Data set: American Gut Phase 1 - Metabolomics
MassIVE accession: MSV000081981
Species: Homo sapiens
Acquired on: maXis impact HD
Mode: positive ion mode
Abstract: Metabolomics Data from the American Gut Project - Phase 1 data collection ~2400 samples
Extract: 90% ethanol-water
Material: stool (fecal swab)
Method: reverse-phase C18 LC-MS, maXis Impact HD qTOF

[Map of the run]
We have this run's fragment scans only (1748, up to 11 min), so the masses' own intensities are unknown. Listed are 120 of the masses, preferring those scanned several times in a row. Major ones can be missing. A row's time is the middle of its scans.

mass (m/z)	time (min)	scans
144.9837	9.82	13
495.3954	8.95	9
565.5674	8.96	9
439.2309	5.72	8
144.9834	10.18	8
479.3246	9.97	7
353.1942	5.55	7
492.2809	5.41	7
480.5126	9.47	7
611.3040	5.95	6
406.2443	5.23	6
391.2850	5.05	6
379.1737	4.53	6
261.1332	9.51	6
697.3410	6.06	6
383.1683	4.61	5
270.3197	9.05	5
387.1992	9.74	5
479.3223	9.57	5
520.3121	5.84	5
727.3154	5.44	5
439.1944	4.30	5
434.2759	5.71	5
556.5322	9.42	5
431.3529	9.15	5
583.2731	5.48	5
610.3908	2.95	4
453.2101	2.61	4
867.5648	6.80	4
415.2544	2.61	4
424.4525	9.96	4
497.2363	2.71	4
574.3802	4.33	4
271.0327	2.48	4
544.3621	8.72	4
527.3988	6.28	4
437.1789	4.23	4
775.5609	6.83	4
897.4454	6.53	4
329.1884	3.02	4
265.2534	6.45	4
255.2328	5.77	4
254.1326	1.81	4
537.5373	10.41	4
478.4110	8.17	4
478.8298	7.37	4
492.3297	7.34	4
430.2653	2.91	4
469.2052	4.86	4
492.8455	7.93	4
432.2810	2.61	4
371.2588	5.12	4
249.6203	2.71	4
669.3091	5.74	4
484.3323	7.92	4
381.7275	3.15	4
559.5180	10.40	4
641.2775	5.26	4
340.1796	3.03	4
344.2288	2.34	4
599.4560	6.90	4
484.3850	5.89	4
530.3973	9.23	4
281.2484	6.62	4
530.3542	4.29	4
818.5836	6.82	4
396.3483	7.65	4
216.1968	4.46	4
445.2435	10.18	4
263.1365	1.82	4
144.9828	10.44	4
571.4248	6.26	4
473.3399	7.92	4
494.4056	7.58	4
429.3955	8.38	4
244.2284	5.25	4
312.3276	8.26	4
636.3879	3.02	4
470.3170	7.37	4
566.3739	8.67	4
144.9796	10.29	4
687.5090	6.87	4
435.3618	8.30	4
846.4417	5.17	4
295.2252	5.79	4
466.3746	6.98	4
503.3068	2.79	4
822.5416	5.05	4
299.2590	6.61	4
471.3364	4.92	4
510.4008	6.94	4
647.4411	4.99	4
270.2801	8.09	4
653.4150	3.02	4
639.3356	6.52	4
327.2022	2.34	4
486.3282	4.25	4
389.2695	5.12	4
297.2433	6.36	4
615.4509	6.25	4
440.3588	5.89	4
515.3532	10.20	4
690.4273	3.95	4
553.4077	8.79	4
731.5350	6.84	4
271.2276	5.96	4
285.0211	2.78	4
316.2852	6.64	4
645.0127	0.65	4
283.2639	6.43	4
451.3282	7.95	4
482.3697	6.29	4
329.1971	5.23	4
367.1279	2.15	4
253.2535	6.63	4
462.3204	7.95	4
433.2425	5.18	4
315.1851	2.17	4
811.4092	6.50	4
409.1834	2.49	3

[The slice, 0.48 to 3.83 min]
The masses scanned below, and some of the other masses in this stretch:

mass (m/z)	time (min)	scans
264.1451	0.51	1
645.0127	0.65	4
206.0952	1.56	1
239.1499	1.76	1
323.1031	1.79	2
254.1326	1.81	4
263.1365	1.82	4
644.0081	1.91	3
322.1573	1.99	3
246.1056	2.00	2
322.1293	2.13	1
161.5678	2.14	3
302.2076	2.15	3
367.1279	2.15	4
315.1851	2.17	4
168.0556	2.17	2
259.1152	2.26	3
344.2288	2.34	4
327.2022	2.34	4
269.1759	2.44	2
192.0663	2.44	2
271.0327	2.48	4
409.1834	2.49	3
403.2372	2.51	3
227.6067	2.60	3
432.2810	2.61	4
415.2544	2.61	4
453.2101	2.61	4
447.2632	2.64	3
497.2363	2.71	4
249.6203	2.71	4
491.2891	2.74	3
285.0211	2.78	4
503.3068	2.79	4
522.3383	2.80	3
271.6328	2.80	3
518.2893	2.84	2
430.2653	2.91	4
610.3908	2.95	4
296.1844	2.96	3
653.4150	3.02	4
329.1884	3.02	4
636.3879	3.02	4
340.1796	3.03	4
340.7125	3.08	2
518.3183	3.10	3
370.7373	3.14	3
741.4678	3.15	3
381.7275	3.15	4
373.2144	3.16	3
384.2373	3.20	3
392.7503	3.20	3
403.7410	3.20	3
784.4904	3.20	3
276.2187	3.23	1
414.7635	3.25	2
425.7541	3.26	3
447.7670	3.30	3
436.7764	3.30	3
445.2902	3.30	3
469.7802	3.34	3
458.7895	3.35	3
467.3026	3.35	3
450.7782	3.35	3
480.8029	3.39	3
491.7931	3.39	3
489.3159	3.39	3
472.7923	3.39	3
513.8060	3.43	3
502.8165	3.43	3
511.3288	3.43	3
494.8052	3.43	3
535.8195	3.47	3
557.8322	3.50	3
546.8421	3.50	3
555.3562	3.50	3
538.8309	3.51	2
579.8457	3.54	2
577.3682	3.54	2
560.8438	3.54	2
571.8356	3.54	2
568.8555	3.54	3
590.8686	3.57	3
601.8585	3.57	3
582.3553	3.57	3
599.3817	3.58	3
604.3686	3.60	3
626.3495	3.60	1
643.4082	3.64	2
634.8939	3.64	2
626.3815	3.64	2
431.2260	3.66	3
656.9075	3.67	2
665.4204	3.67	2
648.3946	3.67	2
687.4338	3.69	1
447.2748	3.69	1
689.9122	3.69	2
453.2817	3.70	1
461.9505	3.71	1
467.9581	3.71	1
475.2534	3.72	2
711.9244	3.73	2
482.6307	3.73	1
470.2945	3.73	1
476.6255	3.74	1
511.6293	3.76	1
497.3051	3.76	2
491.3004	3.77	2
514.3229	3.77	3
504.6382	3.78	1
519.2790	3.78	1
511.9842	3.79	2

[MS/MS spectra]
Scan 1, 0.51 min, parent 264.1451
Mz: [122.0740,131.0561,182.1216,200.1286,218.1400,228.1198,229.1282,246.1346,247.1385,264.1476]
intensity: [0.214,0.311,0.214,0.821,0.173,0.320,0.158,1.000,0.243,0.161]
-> Ion C11H22NO6+, likely [M+H]+ of C11H21NO6; structure open. (p = 0.91). Class: Carboxylic acids and derivatives. A better scan would help confirm this.
Structure candidates for C11H21NO6 [M+H]+, most likely first:
CC(C)CC(NCC(=O)C(O)C(O)CO)C(=O)O 0.17
CC(C)CC(NCC1(O)OCC(O)C1O)C(=O)O (in silico) 0.05
none of these 0.78
Annotated peaks:
200.1286 C10H18NO3+
246.1346 C11H20NO5+

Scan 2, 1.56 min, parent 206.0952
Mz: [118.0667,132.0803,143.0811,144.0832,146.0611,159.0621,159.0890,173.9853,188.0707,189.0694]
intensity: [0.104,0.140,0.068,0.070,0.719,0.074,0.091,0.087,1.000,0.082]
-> By mass alone: 143.0811 C6H11N2O2+, 132.0803 C9H10N+.

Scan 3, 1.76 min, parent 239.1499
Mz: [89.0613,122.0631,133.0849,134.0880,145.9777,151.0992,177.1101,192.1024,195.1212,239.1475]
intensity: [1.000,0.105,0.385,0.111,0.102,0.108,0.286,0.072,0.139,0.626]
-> Composition C10H23O6+; not identified further. A better scan would help confirm this. Some main peaks are unassigned, so the spectrum may be mixed.

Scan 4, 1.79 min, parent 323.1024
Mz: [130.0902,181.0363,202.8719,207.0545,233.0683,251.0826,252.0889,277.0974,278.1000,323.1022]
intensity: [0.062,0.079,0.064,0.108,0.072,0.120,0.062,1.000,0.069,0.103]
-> Likely metal adduct ion. (p = 0.51)

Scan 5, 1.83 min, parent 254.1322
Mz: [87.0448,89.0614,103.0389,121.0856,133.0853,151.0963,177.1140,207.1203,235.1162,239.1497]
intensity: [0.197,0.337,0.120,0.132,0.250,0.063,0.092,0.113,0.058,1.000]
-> Not annotated.

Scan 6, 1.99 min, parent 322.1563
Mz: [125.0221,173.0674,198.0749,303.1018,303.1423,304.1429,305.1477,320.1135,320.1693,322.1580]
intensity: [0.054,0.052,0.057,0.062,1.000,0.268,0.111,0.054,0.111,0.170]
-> Tentative composition C19H20N3O2+.

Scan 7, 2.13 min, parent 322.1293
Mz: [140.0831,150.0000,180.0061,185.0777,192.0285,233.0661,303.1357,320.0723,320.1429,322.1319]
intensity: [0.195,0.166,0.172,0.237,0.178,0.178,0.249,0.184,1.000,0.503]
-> Tentative composition C17H16N5O2+. A better scan would help confirm this.

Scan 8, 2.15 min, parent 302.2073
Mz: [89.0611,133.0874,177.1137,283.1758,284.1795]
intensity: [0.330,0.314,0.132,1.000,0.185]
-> Likely magnesium adduct ion: MgC16H31O2Na+. (p = 0.53)

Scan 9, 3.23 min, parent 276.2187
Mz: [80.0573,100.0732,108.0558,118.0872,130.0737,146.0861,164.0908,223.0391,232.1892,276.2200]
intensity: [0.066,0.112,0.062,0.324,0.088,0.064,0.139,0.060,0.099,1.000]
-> No annotation.

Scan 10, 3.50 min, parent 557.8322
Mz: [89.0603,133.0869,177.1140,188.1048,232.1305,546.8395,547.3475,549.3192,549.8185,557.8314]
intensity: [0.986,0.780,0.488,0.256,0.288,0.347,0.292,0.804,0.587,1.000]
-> By mass alone: 89.0603 C4H9O2+. Possible markers: 89.0603 (polyethylene glycol unit).

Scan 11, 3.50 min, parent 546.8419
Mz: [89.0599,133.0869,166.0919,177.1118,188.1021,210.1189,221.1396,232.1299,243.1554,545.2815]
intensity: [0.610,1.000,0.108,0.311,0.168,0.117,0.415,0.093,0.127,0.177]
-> By mass alone: 89.0599 C4H9O2+. Possible markers: 89.0599 (polyethylene glycol unit).

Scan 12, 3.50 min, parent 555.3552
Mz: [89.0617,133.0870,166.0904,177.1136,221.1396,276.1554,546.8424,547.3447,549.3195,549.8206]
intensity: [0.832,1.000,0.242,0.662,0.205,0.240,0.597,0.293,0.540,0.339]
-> Tentative composition C30H51O9+. A better scan would help confirm this. Some main peaks are unassigned, so the spectrum may be mixed.

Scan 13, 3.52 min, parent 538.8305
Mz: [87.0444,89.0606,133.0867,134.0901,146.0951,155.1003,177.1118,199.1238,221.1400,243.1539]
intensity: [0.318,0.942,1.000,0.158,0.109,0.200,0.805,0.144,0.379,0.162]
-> By mass alone: 87.0444 C4H7O2+.

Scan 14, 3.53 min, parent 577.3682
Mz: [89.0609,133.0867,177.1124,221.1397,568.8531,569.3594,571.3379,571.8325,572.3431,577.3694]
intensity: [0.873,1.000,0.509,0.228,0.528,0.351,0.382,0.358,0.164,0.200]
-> Unknown.

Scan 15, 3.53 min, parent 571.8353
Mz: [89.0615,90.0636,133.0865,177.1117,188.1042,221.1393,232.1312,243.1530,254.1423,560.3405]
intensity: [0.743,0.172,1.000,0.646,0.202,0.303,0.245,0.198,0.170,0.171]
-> Unknown.

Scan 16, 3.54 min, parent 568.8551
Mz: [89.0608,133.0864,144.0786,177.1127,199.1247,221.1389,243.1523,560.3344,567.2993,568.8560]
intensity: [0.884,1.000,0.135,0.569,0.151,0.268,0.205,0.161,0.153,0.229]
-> No annotation.

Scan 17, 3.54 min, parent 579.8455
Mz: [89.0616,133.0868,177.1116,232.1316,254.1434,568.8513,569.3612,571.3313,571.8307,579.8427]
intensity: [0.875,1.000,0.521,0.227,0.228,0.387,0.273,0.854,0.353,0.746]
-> Unknown.

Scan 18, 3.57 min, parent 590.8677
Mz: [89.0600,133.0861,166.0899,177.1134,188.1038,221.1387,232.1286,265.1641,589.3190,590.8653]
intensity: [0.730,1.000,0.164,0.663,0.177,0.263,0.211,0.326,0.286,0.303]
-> By mass alone: 89.0600 C4H9O2+. Possible markers: 89.0600 (polyethylene glycol unit).

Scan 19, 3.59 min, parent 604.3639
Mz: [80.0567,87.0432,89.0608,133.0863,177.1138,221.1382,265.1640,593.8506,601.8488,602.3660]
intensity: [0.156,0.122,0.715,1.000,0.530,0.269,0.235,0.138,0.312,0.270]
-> By mass alone: 87.0432 C4H7O2+.

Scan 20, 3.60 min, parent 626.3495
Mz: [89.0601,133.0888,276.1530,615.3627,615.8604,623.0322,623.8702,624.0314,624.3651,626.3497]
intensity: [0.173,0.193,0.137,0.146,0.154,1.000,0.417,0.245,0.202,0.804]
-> Tentative composition C30H53NNaO11+. Another ion of the same compound would help confirm this. Some main peaks are unassigned, so the spectrum may be mixed.

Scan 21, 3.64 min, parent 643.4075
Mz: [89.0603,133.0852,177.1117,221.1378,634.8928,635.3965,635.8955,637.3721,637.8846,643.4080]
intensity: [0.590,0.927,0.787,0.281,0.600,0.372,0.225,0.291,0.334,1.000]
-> Tentative composition C34H59O11+. A better scan would help confirm this.

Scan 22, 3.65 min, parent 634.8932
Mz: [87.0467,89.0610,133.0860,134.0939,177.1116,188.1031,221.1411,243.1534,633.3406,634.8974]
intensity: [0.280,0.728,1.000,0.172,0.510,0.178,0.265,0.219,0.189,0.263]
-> No annotation.

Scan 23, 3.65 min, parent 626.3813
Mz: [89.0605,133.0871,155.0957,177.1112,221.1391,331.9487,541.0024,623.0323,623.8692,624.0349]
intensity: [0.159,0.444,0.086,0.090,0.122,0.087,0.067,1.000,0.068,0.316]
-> By mass alone: 89.0605 C4H9O2+. Possible markers: 89.0605 (polyethylene glycol unit).

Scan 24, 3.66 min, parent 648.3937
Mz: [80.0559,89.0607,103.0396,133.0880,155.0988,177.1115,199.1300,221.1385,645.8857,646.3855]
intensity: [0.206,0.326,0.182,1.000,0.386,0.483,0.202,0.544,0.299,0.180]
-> Tentative composition C32H58NO12+. A better scan would help confirm this. (p = 0.82).
Annotated peaks:
103.0396 C4H7O3+
177.1115 C8H17O4+
221.1385 C10H21O5+

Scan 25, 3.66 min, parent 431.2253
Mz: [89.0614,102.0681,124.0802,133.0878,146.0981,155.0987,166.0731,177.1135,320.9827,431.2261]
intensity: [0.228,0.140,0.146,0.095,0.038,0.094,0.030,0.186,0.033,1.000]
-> Composition C19H36NaO9+; not identified further. Another ion of the same compound would help confirm this.

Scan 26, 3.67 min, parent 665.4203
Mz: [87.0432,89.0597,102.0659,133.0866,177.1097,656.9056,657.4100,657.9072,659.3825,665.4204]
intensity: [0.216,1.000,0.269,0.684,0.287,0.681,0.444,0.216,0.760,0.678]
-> Tentative composition C32H66KO11+. A better scan would help confirm this. Some main peaks are unassigned, so the spectrum may be mixed.

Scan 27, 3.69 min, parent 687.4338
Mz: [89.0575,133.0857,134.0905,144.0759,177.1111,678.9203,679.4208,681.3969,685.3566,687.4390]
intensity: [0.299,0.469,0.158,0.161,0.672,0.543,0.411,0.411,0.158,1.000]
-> By mass alone: 144.0759 C5H10N3O2+.

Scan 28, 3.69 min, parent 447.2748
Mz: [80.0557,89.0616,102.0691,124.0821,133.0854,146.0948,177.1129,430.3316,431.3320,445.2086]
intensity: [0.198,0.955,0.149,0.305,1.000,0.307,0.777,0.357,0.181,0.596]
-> Tentative composition C26H39O6+. A better scan would help confirm this. Some main peaks are unassigned, so the spectrum may be mixed.

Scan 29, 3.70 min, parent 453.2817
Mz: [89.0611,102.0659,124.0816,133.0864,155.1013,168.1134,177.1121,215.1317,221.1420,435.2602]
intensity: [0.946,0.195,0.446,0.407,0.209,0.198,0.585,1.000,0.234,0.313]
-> No confident match or formula.

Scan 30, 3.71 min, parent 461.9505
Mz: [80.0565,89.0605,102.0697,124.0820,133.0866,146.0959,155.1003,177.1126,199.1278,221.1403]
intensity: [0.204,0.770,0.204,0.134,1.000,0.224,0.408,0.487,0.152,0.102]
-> By mass alone: 146.0959 C10H12N+, 89.0605 C4H9O2+. Possible markers: 89.0605 (polyethylene glycol unit).

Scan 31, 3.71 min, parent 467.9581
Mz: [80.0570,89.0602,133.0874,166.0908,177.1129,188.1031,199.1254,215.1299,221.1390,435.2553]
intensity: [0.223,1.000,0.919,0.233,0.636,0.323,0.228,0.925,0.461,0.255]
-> By mass alone: 89.0602 C4H9O2+. Possible markers: 89.0602 (polyethylene glycol unit).

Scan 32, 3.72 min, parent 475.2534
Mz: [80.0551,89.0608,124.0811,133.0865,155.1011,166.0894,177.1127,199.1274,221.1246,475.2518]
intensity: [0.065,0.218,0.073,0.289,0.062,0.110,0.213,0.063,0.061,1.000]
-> Unassigned.

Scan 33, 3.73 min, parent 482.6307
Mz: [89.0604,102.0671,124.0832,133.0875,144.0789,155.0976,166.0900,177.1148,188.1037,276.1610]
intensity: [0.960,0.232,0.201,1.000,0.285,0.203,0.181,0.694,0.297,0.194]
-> By mass alone: 89.0604 C4H9O2+. Possible markers: 89.0604 (polyethylene glycol unit).

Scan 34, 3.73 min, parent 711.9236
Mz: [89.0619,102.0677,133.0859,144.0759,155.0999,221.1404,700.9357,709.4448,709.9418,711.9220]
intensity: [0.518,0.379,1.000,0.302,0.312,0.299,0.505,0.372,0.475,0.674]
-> By mass alone: 144.0759 C5H10N3O2+.

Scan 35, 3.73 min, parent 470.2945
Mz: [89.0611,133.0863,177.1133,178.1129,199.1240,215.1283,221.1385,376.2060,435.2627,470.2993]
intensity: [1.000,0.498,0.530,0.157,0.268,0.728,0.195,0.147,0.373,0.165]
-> Composition C21H44NO10+; not identified further. A better scan would help confirm this.

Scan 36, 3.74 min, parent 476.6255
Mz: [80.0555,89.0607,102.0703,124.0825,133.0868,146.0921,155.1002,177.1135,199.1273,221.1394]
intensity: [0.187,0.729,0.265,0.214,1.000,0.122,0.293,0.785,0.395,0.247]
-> Not annotated.

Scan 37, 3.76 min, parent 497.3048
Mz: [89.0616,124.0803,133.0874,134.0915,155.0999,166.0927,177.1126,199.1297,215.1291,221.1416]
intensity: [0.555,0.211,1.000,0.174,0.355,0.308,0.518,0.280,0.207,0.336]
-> No annotation.

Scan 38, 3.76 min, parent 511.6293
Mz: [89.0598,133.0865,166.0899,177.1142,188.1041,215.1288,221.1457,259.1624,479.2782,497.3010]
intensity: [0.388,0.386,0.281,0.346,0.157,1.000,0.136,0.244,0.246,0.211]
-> By mass alone: 89.0598 C4H9O2+. Possible markers: 89.0598 (polyethylene glycol unit).

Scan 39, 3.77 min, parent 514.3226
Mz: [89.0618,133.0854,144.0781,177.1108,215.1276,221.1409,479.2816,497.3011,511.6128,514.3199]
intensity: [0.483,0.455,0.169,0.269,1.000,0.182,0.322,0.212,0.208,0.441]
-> Ion C23H48NO11+, likely [M+NH4]+ of C23H44O11; structure open. (p = 0.89).
Structure candidates for C23H44O11 [M+NH4]+, most likely first:
O=C(O)CCCCCCCC(=O)OCCOCCOCCOCCOCCOCCOCCO (in silico) 0.18
none of these 0.82
Annotated peaks:
177.1108 C8H17O4+
215.1276 C11H19O4+
221.1409 C13H19NO2+•
479.2816 C23H43O10+
514.3199 C23H48NO11+ precursor

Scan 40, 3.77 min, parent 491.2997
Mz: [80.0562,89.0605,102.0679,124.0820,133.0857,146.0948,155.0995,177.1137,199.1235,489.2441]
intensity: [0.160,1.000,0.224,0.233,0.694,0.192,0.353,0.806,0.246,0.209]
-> Tentative composition C28H43O7+. Another ion of the same compound would help confirm this.

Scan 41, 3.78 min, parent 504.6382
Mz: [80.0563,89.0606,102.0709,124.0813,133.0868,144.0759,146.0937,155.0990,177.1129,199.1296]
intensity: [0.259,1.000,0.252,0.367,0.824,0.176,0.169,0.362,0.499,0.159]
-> By mass alone: 144.0759 C5H10N3O2+.

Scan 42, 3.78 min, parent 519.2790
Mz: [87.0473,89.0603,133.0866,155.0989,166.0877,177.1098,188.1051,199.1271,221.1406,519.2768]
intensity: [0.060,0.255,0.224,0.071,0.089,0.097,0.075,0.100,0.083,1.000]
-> Appears at about the same time as scan 39, and together they fit one molecule, C23H44O11, as [M+NH4]+ there and [M+Na]+ here. Without that clue: Tentative composition C25H43O11+. A better scan would help confirm this.

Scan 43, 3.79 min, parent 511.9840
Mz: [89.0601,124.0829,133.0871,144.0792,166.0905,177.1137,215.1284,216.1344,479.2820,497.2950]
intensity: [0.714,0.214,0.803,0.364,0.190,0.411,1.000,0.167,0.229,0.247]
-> By mass alone: 89.0601 C4H9O2+. Possible markers: 89.0601 (polyethylene glycol unit).

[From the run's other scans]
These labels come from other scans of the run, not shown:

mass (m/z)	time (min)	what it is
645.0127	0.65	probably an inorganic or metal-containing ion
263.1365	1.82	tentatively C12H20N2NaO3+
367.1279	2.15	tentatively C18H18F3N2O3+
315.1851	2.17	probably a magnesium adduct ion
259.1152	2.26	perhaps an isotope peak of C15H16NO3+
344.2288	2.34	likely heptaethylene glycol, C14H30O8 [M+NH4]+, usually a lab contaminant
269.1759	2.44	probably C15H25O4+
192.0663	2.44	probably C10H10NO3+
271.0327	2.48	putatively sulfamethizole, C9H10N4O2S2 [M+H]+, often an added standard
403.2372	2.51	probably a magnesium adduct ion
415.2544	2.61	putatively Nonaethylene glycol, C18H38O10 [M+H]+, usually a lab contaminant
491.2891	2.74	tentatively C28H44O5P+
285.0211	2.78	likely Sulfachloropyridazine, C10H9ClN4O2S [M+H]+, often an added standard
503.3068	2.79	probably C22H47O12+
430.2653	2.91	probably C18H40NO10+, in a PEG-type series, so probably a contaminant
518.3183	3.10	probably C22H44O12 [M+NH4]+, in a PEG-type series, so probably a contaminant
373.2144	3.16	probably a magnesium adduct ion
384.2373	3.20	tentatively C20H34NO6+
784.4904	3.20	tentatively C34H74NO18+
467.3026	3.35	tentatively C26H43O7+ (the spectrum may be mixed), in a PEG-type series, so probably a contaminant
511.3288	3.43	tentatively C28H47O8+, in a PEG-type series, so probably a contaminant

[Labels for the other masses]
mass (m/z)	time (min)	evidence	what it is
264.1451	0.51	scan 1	probably C11H21NO6 [M+H]+
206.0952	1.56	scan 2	no label
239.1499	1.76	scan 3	probably C10H23O6+ (the spectrum may be mixed)
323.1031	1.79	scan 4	probably a metal adduct ion
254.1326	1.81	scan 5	no label
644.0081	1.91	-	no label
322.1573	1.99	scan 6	tentatively C19H20N3O2+
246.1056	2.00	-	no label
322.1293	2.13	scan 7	tentatively C17H16N5O2+
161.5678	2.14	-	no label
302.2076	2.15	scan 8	probably a magnesium adduct ion
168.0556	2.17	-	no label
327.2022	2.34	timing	probably [M+H]+ of the molecule that gives 344.2288 (likely heptaethylene glycol), usually a lab contaminant
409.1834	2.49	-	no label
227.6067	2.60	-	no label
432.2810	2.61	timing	probably [M+NH4]+ of the molecule that gives 415.2544 (putatively Nonaethylene glycol), usually a lab contaminant
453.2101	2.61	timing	probably [M+K]+ of the molecule that gives 415.2544 (putatively Nonaethylene glycol), usually a lab contaminant
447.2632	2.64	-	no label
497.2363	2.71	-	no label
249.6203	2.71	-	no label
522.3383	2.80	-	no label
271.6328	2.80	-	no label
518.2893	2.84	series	probably a PEG-type polymer or detergent, in a series with steps of C2H4O
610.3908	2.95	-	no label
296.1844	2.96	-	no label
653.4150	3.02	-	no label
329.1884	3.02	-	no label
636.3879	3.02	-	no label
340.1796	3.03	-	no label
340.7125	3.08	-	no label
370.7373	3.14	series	probably a PEG-type polymer or detergent, in a series with steps of C2H4O
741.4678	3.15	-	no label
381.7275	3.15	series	probably a PEG-type polymer or detergent, in a series with steps of C2H4O
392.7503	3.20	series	probably a PEG-type polymer or detergent, in a series with steps of C2H4O
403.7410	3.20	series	probably a PEG-type polymer or detergent, in a series with steps of C2H4O
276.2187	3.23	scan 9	no label
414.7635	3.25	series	probably a PEG-type polymer or detergent, in a series with steps of C2H4O
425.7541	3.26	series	probably a PEG-type polymer or detergent, in a series with steps of C2H4O
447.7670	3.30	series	probably a PEG-type polymer or detergent, in a series with steps of C2H4O
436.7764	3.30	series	probably a PEG-type polymer or detergent, in a series with steps of C2H4O
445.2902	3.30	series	probably a PEG-type polymer or detergent, in a series with steps of C2H4O
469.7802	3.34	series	probably a PEG-type polymer or detergent, in a series with steps of C2H4O
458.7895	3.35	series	probably a PEG-type polymer or detergent, in a series with steps of C2H4O
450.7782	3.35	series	probably a PEG-type polymer or detergent, in a series with steps of C2H4O
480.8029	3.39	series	probably a PEG-type polymer or detergent, in a series with steps of C2H4O
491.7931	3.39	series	probably a PEG-type polymer or detergent, in a series with steps of C2H4O
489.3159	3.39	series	probably a PEG-type polymer or detergent, in a series with steps of C2H4O
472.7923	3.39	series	probably a PEG-type polymer or detergent, in a series with steps of C2H4O
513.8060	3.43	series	probably a PEG-type polymer or detergent, in a series with steps of C2H4O
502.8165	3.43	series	probably a PEG-type polymer or detergent, in a series with steps of C2H4O
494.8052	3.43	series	probably a PEG-type polymer or detergent, in a series with steps of C2H4O
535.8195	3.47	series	probably a PEG-type polymer or detergent, in a series with steps of C2H4O
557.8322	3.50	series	probably a PEG-type polymer or detergent, in a series with steps of C2H4O
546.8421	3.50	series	probably a PEG-type polymer or detergent, in a series with steps of C2H4O
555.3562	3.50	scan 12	tentatively C30H51O9+ (the spectrum may be mixed), in a PEG-type series, so probably a contaminant
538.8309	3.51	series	probably a PEG-type polymer or detergent, in a series with steps of C2H4O
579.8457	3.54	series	probably a PEG-type polymer or detergent, in a series with steps of C2H4O
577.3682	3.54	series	probably a PEG-type polymer or detergent, in a series with steps of C2H4O
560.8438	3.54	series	probably a PEG-type polymer or detergent, in a series with steps of C2H4O
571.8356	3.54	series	probably a PEG-type polymer or detergent, in a series with steps of C2H4O
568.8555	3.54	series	probably a PEG-type polymer or detergent, in a series with steps of C2H4O
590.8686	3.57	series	probably a PEG-type polymer or detergent, in a series with steps of C2H4O
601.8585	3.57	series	probably a PEG-type polymer or detergent, in a series with steps of C2H4O
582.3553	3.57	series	probably a PEG-type polymer or detergent, in a series with steps of C2H4O
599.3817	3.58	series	probably a PEG-type polymer or detergent, in a series with steps of C2H4O
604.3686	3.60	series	probably a PEG-type polymer or detergent, in a series with steps of C2H4O
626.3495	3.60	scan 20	tentatively C30H53NNaO11+ (the spectrum may be mixed)
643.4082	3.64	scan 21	tentatively C34H59O11+, in a PEG-type series, so probably a contaminant
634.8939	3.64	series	probably a PEG-type polymer or detergent, in a series with steps of C2H4O
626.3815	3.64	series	probably a PEG-type polymer or detergent, in a series with steps of C2H4O
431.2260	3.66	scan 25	probably C19H36NaO9+
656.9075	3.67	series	probably a PEG-type polymer or detergent, in a series with steps of C2H4O
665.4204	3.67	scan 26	tentatively C32H66KO11+ (the spectrum may be mixed)
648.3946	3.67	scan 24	tentatively C32H58NO12+, in a PEG-type series, so probably a contaminant
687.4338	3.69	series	probably a PEG-type polymer or detergent, in a series with steps of C2H4O
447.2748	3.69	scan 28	tentatively C26H39O6+ (the spectrum may be mixed), in a PEG-type series, so probably a contaminant
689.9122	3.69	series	probably a PEG-type polymer or detergent, in a series with steps of C2H4O
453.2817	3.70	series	probably a PEG-type polymer or detergent, in a series with steps of C2H4O
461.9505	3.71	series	probably a PEG-type polymer or detergent, in a series with steps of C2H4O
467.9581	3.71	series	probably a PEG-type polymer or detergent, in a series with steps of C2H4O
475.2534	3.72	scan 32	no label
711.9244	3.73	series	probably a PEG-type polymer or detergent, in a series with steps of C2H4O
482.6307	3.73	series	probably a PEG-type polymer or detergent, in a series with steps of C2H4O
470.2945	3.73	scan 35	probably C21H44NO10+
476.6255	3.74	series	probably a PEG-type polymer or detergent, in a series with steps of C2H4O
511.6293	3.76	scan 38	no label
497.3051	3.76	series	probably a PEG-type polymer or detergent, in a series with steps of C2H4O
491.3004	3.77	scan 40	tentatively C28H43O7+, in a PEG-type series, so probably a contaminant
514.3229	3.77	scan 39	probably C23H44O11 [M+NH4]+
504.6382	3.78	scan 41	no label
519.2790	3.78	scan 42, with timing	tentatively C25H43O11+, though it may just be [M+Na]+ of the molecule that gives 514.3229 (C23H44O11)
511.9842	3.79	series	probably a PEG-type polymer or detergent, in a series with steps of C2H4O

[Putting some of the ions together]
- At 2.34 min, 2 masses probably come from one molecule, likely heptaethylene glycol (C14H30O8), usually a lab contaminant: 344.2288 [M+NH4]+ and 327.2022 [M+H]+.
- At 2.61 min, 3 masses probably come from one molecule, putatively Nonaethylene glycol (C18H38O10), usually a lab contaminant: 415.2544 [M+H]+, 432.2810 [M+NH4]+ and 453.2101 [M+K]+.